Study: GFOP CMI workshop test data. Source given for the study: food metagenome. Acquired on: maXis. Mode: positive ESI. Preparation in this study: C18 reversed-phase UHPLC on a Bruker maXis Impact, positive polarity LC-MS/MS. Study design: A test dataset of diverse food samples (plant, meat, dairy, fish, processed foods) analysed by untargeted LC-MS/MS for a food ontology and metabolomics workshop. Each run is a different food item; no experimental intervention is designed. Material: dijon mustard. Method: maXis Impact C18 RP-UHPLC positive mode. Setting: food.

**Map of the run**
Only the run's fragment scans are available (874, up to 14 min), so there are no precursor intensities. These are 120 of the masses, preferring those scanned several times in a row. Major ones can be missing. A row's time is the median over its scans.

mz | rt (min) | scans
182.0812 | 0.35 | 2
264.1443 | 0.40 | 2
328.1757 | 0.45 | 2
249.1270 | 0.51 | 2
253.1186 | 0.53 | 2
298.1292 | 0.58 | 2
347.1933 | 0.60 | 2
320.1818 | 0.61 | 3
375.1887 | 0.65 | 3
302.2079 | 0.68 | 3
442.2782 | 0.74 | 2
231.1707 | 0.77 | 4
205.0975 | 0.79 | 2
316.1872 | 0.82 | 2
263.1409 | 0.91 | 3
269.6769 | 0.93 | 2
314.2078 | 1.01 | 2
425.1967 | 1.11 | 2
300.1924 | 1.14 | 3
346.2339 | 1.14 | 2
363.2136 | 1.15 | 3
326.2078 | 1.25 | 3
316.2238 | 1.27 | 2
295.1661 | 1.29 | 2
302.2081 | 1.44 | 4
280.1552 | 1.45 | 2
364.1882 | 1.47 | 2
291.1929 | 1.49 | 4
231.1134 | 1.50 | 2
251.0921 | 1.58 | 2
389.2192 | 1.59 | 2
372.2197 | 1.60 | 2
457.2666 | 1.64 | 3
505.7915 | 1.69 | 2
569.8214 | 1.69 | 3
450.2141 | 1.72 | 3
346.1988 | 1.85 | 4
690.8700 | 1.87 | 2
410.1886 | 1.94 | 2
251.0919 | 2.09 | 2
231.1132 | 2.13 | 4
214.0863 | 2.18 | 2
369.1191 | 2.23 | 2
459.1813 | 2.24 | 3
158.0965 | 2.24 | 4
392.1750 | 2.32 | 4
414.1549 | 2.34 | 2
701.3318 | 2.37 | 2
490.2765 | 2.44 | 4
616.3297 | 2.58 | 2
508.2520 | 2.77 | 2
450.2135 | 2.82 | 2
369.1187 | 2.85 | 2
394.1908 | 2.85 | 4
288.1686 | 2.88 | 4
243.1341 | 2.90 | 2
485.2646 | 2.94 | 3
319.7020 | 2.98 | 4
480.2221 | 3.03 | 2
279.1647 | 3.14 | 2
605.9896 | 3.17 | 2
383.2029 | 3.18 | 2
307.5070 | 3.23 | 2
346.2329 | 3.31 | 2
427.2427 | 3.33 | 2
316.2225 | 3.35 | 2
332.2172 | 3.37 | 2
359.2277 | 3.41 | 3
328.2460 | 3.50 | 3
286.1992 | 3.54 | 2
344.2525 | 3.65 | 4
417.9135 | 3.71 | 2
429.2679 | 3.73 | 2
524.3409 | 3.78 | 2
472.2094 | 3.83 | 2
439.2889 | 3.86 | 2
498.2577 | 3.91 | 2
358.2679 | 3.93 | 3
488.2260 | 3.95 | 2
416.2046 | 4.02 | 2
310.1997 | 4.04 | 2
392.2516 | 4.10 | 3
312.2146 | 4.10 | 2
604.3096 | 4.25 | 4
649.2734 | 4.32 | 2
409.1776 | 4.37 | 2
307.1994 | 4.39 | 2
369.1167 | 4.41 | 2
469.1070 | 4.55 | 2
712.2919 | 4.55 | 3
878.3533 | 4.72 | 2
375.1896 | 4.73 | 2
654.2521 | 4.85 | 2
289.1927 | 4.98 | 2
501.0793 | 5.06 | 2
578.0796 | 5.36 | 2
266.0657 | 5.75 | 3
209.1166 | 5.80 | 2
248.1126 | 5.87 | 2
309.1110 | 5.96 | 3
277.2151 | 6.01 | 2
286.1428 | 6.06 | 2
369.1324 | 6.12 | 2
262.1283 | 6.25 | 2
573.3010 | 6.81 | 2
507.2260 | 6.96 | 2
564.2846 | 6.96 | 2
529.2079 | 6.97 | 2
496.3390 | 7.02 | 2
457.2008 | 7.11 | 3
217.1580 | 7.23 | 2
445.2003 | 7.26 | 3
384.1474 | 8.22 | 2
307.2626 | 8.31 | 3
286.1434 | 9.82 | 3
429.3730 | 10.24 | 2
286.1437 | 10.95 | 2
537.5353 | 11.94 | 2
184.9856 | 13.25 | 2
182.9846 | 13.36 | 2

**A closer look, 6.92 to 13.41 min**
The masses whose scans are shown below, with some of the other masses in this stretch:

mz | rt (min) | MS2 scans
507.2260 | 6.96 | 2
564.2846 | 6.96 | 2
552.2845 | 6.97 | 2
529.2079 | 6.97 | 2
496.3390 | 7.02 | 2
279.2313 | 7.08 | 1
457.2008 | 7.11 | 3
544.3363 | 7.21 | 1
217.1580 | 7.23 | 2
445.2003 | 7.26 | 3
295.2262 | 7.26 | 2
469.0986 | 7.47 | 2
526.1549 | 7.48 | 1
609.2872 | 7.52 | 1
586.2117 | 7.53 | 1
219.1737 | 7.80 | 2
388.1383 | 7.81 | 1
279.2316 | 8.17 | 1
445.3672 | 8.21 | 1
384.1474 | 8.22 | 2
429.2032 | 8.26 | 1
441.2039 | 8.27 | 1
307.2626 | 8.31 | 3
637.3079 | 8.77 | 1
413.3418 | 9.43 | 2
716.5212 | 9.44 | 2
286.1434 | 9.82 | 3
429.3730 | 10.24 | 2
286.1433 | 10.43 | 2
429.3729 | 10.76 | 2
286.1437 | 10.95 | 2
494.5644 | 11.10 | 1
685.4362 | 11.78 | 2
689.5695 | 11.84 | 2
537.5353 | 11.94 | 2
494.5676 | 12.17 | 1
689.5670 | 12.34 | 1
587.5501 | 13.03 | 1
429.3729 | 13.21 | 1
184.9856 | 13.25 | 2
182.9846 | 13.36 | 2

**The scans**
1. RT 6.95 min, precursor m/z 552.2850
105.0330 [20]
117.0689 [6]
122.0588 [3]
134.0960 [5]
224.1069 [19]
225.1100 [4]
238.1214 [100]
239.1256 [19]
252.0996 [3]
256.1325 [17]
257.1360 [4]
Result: Likely formula C34H34N2O4 ([M+NH4]+, ion C34H38N3O4+). Estimated probability 0.84.
Possible structures for C34H34N2O4 [M+NH4]+ (probability): O=C(NC(COC(=O)C(CCCc1ccccc1)NC(=O)c1ccccc1)Cc1ccccc1)c1ccccc1 (in silico) (14%); other (86%)
Peak assignments: 256.1325 C16H18NO2+; 238.1214 C16H16NO+; 224.1069 C15H14NO+; 134.0960 C9H12N+; 117.0689 C9H9+; 105.0330 C7H5O+

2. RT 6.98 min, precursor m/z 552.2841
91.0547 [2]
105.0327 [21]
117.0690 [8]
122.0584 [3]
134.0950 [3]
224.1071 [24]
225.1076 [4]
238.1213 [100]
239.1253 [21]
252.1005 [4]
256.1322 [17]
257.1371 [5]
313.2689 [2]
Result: Likely formula C34H34N2O4 ([M+NH4]+, ion C34H38N3O4+). Estimated probability 0.84.
Possible structures for C34H34N2O4 [M+NH4]+ (probability): O=C(NC(COC(=O)C(CCCc1ccccc1)NC(=O)c1ccccc1)Cc1ccccc1)c1ccccc1 (in silico) (14%); other (86%)
Peak assignments: 256.1322 C16H18NO2+; 238.1213 C16H16NO+; 224.1071 C15H14NO+; 117.0690 C9H9+; 105.0327 C7H5O+

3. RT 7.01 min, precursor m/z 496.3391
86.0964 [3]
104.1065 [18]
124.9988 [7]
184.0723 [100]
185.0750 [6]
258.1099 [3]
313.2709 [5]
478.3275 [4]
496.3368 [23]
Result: lysophosphatidylcholine; LPC 16:0; C24H50NO7P; [M+H]+. The spectrum gives chain length, not branching or attachment site.
Peak assignments: 496.3368 C24H51NO7P+ precursor; 478.3275 C24H49NO6P+; 313.2709 C19H37O3+; 184.0723 C5H15NO4P+; 124.9988 C2H6O4P+; 104.1065 C5H14NO+

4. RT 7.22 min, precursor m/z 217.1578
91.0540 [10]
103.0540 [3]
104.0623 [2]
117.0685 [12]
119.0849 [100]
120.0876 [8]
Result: [M+H]+ of C15H20O, probably ar-Turmerone, CC(C)=CC(=O)CC(C)c1ccc(C)cc1. Estimated probability 0.79. Class: Prenol lipids.
Possible structures for C15H20O [M+H]+ (probability): ar-Turmerone, CC(C)=CC(=O)CC(C)c1ccc(C)cc1 (79%); other (21%)
Peak assignments: 119.0849 C9H11+ from *C(C)c1ccc(C)cc1; 117.0685 C9H9+; 91.0540 C7H7+ benzyl/tropylium

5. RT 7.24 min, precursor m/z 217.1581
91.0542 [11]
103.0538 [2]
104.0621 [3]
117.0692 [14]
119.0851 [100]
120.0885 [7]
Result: [M+H]+ of C15H20O, probably ar-Turmerone, CC(C)=CC(=O)CC(C)c1ccc(C)cc1. Estimated probability 0.79. Class: Prenol lipids.
Possible structures for C15H20O [M+H]+ (probability): ar-Turmerone, CC(C)=CC(=O)CC(C)c1ccc(C)cc1 (79%); other (21%)
Peak assignments: 119.0851 C9H11+ from *C(C)c1ccc(C)cc1; 117.0692 C9H9+; 91.0542 C7H7+ benzyl/tropylium

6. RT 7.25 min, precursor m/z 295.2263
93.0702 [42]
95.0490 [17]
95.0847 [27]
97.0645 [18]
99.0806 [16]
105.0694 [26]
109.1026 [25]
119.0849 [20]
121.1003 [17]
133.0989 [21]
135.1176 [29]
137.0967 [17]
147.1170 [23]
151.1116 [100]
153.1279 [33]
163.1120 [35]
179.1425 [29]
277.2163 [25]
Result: A weak lead: FA 18:3;O, C18H30O3, [M+H]+. Estimated probability 0.68.
Peak assignments: 277.2163 C18H29O2+; 179.1425 C12H19O+; 163.1120 C11H15O+; 153.1279 C10H17O+; 151.1116 C10H15O+; 147.1170 C11H15+; 137.0967 C9H13O+; 135.1176 C10H15+; 121.1003 C9H13+; 119.0849 C9H11+; 109.1026 C8H13+; 105.0694 C8H9+; 99.0806 C6H11O+; 97.0645 C6H9O+; 95.0847 C7H11+; 95.0490 C6H7O+; 93.0702 C7H9+

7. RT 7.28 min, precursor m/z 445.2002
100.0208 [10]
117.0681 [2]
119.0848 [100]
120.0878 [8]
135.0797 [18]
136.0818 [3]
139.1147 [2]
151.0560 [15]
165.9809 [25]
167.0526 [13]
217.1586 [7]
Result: Formula: undetermined. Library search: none.

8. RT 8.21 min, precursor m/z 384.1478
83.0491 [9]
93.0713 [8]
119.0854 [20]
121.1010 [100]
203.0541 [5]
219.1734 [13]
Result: Low-mass fragments fit 93.0713 C7H9+. Formula candidates: C18H26NO6S+, score 0.34. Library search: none.

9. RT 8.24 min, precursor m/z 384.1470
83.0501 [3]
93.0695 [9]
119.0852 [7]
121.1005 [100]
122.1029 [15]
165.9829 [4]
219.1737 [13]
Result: Formula: undetermined. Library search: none.

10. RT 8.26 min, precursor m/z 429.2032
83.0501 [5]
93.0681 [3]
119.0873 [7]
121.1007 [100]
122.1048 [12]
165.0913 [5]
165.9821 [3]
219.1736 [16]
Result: Formula: undetermined. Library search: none.

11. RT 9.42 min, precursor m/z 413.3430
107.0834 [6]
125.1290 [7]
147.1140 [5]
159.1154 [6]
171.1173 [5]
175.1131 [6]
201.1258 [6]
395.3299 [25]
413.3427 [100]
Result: Ion formula probably C28H45O2+. Estimated probability 0.65.
Possible structures for C28H44O2 [M+H]+ (probability): 3beta-hydroxyergosta-8,24(28)-dien-7-one, C=C(CCC(C)C1CCC2C3=C(CCC21C)C1(C)CCC(O)CC1CC3=O)C(C)C (17%); Tylopiol A, CC(C)C(C)C=CC(C)C1CCC2C3=CCC4CC(O)CCC4(C)C(=CCC21C)O3 (5%); C=C(C=CC(C)C1CCC2C3C(=O)CC4CC(O)CCC4(C)C3CCC12C)C(C)C (4%); other (74%)
Peak assignments: 413.3427 C28H45O2+ precursor; 395.3299 C28H43O+; 201.1258 C14H17O+; 175.1131 C12H15O+; 171.1173 C13H15+; 159.1154 C12H15+; 107.0834 C8H11+

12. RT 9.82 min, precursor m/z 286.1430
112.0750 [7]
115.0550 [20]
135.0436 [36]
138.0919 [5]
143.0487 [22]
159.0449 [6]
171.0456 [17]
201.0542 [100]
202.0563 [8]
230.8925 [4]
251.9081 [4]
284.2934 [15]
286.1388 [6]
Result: Piperine, C17H19NO3, [M+H]+, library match (level 2). SMILES O=C(C=CC=Cc1ccc2c(c1)OCO2)N1CCCCC1 Regioisomers cannot be ruled out by MS2. Compound class: Alkaloids and derivatives.
Peak assignments: 201.0542 C12H9O3+ from *C(=O)C=CC=Cc1ccc2c(c1)OCO2; 171.0456 C11H7O2+; 159.0449 C10H7O2+; 143.0487 C10H7O+; 135.0436 C8H7O2+; 115.0550 C9H7+; 112.0750 C6H10NO+ from *C(=O)N1CCCCC1

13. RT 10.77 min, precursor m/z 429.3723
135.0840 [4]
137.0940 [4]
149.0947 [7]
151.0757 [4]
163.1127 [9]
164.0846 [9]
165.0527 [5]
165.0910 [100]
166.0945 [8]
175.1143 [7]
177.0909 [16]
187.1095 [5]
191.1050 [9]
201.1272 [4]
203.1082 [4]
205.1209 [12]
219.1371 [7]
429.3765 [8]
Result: Likely formula C29H48O2 ([M+H]+, ion C29H49O2+). Estimated probability 0.73. Class: Prenol lipids.
Peak assignments: 429.3765 C29H49O2+ precursor; 219.1371 C14H19O2+; 205.1209 C13H17O2+; 191.1050 C12H15O2+; 187.1095 C13H15O+; 177.0909 C11H13O2+; 165.0910 C10H13O2+; 163.1127 C11H15O+; 151.0757 C9H11O2+; 149.0947 C10H13O+; 137.0940 C9H13O+

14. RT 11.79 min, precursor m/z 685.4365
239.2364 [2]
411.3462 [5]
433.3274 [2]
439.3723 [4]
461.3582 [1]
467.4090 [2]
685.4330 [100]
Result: Ion formula C42H63NaO4P+; adduct and structure open. Another ion of the same compound would help confirm this.

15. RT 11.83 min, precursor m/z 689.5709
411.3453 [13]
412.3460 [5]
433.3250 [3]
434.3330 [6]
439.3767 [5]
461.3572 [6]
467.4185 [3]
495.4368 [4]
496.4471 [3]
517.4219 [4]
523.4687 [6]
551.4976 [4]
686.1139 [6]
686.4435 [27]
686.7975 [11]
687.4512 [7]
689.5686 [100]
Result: Ion formula C41H78NaO6+; adduct and structure open. Estimated probability 0.93. Class: Glycerolipids.
Peak assignments: 689.5686 C41H78NaO6+ precursor; 517.4219 C31H58NaO4+; 467.4185 C31H56NaO+; 461.3572 C27H50NaO4+; 433.3250 C25H46NaO4+

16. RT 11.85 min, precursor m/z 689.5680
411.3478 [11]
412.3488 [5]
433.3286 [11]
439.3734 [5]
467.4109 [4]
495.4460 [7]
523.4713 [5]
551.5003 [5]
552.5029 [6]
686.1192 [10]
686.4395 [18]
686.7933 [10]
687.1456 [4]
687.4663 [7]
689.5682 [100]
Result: Ion formula probably C41H78NaO6+.

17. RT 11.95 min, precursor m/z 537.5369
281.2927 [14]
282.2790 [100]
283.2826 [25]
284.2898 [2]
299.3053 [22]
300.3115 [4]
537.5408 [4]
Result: [M+H]+ of C34H68N2O2; a weak lead is N-[2-(hexadecanoylamino)ethyl]hexadecanamide, CCCCCCCCCCCCCCCC(=O)NCCNC(=O)CCCCCCCCCCCCCCC or something close to it. Estimated probability 0.68. Class: Fatty Acyls.
Peak assignments: 299.3053 C18H39N2O+; 282.2790 C18H36NO+; 281.2927 C18H37N2+

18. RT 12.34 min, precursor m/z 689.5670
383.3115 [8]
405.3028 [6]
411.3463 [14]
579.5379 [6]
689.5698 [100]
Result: Likely formula C41H78O6 ([M+Na]+, ion C41H78NaO6+). Estimated probability 0.81. Class: Glycerolipids.

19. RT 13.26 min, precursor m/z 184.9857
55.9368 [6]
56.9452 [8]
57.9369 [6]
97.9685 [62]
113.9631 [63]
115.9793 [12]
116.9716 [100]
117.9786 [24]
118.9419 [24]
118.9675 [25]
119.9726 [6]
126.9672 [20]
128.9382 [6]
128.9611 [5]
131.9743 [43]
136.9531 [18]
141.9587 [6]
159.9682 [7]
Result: Reads as inorganic or metal-containing ion. Estimated probability 0.80.

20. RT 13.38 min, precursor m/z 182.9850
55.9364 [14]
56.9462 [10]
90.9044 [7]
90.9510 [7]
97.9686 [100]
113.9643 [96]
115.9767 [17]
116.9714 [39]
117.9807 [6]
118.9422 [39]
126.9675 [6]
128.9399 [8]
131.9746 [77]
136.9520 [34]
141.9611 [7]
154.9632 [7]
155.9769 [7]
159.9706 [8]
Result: Reads as inorganic or metal-containing ion. Estimated probability 0.80.

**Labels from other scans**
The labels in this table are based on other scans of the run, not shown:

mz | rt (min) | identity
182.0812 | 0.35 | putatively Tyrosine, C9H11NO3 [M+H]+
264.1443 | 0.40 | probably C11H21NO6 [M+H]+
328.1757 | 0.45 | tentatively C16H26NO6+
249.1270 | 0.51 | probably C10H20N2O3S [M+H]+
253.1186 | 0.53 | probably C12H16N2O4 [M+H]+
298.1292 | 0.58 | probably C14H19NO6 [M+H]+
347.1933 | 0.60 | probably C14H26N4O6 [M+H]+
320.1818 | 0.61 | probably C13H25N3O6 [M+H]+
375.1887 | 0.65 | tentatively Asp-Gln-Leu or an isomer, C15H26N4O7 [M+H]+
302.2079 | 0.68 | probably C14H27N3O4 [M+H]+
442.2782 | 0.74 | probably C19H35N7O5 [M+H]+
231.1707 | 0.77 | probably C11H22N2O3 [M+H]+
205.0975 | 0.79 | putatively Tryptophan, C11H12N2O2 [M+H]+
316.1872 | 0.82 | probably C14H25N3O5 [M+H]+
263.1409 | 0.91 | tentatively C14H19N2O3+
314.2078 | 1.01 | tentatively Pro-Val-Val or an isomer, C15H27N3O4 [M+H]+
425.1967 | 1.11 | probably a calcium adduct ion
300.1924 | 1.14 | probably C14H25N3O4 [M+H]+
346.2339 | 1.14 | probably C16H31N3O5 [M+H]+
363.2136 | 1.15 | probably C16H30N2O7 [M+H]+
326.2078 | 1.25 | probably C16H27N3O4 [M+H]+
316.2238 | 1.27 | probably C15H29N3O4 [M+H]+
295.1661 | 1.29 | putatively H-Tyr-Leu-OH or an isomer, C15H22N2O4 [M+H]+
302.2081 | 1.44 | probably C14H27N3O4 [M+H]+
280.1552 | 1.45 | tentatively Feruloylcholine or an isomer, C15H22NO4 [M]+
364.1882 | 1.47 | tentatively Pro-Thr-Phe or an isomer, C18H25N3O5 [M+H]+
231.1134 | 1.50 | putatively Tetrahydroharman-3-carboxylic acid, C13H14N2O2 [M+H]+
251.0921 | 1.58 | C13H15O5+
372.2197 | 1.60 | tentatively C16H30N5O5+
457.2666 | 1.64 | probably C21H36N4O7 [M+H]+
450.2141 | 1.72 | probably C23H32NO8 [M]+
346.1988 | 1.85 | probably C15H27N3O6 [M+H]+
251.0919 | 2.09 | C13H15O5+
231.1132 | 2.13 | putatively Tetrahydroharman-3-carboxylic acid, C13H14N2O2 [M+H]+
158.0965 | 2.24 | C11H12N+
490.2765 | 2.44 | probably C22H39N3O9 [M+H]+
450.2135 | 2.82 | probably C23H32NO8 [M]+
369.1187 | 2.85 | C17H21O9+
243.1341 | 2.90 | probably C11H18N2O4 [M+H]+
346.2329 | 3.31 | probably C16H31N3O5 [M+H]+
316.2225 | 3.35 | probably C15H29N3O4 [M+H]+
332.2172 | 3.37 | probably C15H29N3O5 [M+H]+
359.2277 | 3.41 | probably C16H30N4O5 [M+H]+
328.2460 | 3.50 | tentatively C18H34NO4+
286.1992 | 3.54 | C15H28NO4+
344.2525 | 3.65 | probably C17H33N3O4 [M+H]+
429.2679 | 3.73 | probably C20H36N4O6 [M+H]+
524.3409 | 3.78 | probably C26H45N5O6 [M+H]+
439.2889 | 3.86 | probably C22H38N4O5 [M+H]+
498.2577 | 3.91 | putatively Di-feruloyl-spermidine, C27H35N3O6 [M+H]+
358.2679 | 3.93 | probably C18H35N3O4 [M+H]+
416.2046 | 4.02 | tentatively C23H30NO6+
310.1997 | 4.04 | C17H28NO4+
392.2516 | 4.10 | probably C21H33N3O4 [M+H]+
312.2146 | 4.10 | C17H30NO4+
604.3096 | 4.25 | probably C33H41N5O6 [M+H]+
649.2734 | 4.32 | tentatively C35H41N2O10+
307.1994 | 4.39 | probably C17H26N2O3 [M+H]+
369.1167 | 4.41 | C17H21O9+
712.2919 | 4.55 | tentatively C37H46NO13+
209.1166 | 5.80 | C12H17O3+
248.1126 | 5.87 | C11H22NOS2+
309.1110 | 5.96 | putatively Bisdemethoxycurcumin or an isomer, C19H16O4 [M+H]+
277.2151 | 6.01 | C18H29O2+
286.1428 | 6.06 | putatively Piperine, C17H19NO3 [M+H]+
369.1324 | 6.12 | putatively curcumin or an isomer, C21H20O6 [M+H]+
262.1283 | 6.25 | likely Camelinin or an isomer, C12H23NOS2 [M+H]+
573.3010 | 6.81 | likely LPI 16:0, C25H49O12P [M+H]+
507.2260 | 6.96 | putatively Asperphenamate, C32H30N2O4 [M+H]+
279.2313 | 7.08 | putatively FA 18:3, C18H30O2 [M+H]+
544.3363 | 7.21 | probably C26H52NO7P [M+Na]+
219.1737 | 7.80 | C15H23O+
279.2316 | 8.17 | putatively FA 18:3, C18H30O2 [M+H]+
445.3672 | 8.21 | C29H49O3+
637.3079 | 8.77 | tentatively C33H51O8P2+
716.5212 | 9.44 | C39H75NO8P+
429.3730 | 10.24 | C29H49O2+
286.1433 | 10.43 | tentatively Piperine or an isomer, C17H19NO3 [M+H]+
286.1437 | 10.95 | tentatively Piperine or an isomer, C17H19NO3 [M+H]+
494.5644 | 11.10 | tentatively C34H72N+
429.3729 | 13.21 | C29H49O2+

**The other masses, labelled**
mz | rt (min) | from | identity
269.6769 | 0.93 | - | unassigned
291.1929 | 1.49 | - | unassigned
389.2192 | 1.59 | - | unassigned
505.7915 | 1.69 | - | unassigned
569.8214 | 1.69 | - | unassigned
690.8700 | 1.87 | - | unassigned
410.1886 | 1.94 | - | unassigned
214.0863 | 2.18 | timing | probably [M+H-NH3]+ of the molecule that gives 231.1132 (putatively Tetrahydroharman-3-carboxylic acid)
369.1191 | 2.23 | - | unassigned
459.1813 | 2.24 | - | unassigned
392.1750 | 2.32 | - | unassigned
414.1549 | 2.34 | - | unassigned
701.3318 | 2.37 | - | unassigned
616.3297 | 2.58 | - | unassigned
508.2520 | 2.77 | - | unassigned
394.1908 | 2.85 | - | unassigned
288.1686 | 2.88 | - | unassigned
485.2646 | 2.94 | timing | probably [2M+H]+ of the molecule that gives 243.1341 (C11H18N2O4)
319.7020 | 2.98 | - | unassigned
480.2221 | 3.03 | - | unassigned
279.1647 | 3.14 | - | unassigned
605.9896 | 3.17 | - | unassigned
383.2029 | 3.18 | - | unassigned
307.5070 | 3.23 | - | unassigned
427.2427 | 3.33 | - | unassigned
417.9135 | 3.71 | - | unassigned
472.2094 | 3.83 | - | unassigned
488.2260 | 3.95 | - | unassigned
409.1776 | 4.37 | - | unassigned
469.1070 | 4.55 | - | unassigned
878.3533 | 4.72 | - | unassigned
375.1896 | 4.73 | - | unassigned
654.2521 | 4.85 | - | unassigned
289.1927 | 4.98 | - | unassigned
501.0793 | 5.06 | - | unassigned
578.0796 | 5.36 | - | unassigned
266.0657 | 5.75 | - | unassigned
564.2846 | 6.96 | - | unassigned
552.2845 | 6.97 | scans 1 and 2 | probably C34H34N2O4 [M+NH4]+
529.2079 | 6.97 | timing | probably [M+Na]+ of the molecule that gives 507.2260 (putatively Asperphenamate)
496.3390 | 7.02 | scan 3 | LPC 16:0, C24H50NO7P [M+H]+
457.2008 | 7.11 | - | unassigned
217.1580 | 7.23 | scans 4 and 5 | likely ar-Turmerone, C15H20O [M+H]+
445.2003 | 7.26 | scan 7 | unassigned
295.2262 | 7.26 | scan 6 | tentatively FA 18:3;O, C18H30O3 [M+H]+
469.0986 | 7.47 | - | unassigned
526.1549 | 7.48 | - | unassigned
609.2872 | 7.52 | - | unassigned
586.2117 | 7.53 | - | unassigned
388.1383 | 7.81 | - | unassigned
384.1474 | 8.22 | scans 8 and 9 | unassigned
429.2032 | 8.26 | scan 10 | unassigned
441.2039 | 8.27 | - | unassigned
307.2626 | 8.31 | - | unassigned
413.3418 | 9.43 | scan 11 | tentatively C28H45O2+
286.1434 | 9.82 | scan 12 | putatively Piperine, C17H19NO3 [M+H]+
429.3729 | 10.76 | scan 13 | probably C29H48O2 [M+H]+
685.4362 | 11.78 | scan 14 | probably C42H63NaO4P+
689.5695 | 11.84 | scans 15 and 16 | C41H78NaO6+
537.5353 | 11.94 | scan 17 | tentatively N-[2-(hexadecanoylamino)ethyl]hexadecanamide or an isomer, C34H68N2O2 [M+H]+, usually a lab contaminant
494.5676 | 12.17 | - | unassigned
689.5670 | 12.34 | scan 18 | probably C41H78O6 [M+Na]+
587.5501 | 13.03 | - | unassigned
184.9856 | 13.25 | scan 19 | probably an inorganic or metal-containing ion
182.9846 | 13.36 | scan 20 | probably an inorganic or metal-containing ion

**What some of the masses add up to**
- At 2.13 min, 2 masses probably come from one molecule, putatively Tetrahydroharman-3-carboxylic acid (C13H14N2O2): 231.1132 [M+H]+ and 214.0863 [M+H-NH3]+.
- At 2.90 min, 2 masses probably come from one molecule, C11H18N2O4: 243.1341 [M+H]+ and 485.2646 [2M+H]+.
- At 6.96 min, 2 masses probably come from one molecule, putatively Asperphenamate (C32H30N2O4): 507.2260 [M+H]+ and 529.2079 [M+Na]+.